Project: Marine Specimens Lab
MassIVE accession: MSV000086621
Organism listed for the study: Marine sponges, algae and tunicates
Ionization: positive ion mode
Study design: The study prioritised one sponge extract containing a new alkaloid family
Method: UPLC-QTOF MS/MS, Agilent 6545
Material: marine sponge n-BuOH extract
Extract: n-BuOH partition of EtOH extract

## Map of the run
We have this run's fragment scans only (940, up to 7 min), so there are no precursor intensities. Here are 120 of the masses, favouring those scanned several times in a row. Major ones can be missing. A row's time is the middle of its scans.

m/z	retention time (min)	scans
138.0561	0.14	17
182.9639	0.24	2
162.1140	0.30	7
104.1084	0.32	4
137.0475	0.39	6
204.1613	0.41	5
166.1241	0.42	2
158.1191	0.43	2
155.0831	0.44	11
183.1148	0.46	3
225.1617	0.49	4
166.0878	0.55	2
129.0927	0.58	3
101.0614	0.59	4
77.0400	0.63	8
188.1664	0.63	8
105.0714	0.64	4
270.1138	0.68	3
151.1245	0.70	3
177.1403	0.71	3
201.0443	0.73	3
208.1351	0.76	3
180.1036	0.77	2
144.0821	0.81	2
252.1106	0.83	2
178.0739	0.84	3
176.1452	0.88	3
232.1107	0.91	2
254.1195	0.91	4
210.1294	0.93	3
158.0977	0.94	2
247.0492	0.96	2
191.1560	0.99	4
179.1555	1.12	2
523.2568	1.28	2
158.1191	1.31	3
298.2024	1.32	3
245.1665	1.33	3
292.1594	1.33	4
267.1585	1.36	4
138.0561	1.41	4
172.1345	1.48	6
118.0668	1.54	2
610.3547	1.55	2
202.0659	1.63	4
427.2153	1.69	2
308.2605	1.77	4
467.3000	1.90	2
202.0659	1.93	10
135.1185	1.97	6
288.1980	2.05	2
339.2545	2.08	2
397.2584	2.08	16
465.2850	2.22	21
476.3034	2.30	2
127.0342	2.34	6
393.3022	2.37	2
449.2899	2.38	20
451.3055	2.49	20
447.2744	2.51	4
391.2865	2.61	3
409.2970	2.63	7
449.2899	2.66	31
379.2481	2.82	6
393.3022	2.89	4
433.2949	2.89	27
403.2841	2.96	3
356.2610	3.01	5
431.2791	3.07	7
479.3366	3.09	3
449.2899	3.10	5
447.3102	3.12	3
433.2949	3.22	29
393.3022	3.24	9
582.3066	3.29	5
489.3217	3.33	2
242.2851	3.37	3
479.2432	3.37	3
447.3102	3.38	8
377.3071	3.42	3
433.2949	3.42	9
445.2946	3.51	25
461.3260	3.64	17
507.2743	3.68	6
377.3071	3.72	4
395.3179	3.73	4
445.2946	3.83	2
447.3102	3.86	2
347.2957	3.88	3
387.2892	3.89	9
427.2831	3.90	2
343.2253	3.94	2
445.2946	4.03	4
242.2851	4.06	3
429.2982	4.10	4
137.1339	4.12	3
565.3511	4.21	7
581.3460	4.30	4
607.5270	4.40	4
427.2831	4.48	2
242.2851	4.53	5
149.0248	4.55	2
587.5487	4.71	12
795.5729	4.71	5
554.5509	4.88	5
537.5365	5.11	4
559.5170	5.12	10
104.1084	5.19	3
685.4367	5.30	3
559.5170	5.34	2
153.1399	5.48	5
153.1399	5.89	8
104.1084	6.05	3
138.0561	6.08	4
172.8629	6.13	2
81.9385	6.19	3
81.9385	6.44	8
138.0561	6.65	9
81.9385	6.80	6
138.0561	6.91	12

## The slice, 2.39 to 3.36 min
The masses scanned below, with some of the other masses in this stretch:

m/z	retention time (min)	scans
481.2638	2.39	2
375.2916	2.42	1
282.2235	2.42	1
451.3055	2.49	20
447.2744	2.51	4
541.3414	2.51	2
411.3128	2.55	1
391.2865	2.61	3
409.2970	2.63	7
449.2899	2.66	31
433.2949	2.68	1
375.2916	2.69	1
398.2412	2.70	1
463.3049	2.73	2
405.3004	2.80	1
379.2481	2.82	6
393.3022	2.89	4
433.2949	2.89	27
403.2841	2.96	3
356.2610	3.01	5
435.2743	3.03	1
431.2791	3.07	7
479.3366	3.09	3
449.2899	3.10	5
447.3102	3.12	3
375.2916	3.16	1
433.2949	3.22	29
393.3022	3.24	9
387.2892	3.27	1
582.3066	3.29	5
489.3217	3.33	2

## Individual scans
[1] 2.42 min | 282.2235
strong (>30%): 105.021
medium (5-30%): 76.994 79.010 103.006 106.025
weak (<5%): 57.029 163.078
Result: Ion formula probably C20H28N+. This scan alone may not settle the call. Much of the strong signal is not assigned to this ion.

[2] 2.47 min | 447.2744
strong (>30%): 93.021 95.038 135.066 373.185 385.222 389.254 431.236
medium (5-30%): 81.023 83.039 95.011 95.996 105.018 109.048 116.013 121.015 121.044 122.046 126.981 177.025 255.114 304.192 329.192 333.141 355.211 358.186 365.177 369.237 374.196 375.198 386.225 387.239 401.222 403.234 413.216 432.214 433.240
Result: By mass alone: 109.048 C3H9O4+, 105.018 C3H5O4+. No confident formula. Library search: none.

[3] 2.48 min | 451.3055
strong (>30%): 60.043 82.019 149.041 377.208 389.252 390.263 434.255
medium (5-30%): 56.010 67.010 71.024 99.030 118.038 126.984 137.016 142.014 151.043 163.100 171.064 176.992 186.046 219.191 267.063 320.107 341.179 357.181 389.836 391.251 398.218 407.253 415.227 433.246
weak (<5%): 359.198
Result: By mass alone: 142.014 C5H4NO4+, 71.024 C2H3N2O+. No confident formula. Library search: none.

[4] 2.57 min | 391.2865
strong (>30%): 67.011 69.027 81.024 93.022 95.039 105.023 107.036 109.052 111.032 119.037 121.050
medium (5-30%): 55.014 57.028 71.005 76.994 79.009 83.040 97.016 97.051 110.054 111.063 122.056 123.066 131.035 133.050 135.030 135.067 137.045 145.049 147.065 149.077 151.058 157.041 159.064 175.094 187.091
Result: Ion formula probably C24H39O4+. This scan alone may not settle the call. Much of the strong signal is not assigned to this ion.

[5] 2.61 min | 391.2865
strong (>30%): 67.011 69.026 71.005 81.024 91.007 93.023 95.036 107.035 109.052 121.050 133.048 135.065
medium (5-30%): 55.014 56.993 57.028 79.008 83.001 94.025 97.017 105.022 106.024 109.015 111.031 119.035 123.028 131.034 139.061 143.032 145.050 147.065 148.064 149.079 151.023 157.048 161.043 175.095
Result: Ion formula probably C24H39O4+. This scan alone may not settle the call. Much of the strong signal is not assigned to this ion.

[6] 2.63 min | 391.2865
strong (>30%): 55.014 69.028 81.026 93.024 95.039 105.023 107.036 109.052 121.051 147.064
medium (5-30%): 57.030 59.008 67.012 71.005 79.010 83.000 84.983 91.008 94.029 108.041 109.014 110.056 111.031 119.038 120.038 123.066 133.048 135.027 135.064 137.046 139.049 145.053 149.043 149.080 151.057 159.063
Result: Ion formula probably C24H39O4+. This scan alone may not settle the call. Much of the strong signal is not assigned to this ion.

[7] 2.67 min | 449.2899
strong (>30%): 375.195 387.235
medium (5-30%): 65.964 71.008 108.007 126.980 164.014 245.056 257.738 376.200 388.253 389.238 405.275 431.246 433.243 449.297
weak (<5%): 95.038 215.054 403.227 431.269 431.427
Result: Ranked ion formulas (unconfirmed): C27H37N4O2+ 0.11. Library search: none.

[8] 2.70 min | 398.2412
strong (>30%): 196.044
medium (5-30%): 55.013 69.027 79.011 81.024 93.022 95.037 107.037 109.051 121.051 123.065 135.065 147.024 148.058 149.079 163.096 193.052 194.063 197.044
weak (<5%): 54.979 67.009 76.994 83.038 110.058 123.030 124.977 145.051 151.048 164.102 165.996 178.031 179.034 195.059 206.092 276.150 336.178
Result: Ion formula probably C21H33N3NaO3+. Another ion of the same compound would help confirm this.

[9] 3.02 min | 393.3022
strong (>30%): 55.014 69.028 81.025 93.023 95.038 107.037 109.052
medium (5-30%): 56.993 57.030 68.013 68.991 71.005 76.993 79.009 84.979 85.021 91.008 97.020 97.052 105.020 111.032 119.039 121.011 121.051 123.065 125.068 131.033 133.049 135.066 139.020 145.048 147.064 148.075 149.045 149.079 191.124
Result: Ion formula probably C24H41O4+. This scan alone may not settle the call. Much of the strong signal is not assigned to this ion.

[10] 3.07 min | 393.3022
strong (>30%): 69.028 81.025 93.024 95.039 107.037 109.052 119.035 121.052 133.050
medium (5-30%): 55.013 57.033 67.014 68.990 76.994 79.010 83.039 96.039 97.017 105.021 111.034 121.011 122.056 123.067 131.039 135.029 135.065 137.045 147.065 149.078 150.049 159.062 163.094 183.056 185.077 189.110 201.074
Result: Ion formula probably C24H41O4+. This scan alone may not settle the call. Much of the strong signal is not assigned to this ion.

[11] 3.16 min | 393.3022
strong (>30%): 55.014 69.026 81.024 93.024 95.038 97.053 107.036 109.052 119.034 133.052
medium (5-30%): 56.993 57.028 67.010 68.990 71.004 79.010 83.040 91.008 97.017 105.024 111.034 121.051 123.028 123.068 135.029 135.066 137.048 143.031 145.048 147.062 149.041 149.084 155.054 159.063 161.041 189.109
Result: Ion formula probably C24H41O4+. This scan alone may not settle the call. Much of the strong signal is not assigned to this ion.

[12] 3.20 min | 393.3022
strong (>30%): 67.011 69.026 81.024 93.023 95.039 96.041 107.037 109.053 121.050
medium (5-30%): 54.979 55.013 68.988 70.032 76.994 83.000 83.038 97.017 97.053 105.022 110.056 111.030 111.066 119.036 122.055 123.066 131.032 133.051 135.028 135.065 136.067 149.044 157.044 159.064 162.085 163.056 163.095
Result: Ion formula probably C24H41O4+. This scan alone may not settle the call. Much of the strong signal is not assigned to this ion.

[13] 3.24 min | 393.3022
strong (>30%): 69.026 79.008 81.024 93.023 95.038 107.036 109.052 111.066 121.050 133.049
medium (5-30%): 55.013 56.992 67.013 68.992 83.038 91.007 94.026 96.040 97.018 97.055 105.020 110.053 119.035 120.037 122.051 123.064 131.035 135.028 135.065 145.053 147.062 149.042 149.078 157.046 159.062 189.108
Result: Ion formula probably C24H41O4+. This scan alone may not settle the call. Much of the strong signal is not assigned to this ion.

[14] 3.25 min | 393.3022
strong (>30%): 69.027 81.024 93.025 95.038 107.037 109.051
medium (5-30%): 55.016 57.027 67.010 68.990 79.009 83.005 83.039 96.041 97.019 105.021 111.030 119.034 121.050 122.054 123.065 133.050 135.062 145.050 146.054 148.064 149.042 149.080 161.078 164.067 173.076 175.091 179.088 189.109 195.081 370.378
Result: Ion formula probably C24H41O4+. This scan alone may not settle the call. Much of the strong signal is not assigned to this ion.

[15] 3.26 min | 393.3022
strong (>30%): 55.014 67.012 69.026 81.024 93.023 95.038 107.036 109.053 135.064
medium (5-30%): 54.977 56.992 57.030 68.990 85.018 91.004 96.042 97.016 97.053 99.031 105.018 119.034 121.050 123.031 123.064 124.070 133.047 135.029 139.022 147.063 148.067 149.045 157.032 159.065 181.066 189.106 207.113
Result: Ion formula probably C24H41O4+. This scan alone may not settle the call. Much of the strong signal is not assigned to this ion.

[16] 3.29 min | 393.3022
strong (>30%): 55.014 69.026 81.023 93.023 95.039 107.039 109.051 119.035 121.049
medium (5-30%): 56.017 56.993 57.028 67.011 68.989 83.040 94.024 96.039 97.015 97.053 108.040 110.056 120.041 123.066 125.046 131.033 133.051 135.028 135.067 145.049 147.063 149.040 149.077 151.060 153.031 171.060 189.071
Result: Ion formula probably C24H41O4+. This scan alone may not settle the call. Much of the strong signal is not assigned to this ion.

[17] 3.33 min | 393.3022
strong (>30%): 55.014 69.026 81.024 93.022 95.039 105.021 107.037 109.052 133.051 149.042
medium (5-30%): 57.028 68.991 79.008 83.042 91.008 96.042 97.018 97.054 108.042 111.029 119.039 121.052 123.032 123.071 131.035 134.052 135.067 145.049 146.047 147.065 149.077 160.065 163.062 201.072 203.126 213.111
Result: Ion formula probably C24H41O4+. This scan alone may not settle the call. Much of the strong signal is not assigned to this ion.

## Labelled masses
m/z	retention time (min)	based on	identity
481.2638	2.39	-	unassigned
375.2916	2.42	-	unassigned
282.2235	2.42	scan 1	tentatively C20H28N+ (the spectrum may be mixed)
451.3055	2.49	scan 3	unassigned
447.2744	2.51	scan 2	unassigned
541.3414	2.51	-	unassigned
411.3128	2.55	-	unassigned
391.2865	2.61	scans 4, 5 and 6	tentatively C24H39O4+ (the spectrum may be mixed)
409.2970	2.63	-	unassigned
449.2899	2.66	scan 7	unassigned
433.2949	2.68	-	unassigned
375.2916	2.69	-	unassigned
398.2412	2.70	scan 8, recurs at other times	tentatively C21H33N3NaO3+ (perhaps background, or a peak's tail)
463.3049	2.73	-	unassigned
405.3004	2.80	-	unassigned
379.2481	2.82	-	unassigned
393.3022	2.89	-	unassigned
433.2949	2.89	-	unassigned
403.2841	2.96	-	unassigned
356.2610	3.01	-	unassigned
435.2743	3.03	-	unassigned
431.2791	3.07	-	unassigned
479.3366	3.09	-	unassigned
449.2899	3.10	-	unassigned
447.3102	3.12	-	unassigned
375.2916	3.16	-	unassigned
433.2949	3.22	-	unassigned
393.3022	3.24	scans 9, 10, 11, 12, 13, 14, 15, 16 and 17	tentatively C24H41O4+ (the spectrum may be mixed)
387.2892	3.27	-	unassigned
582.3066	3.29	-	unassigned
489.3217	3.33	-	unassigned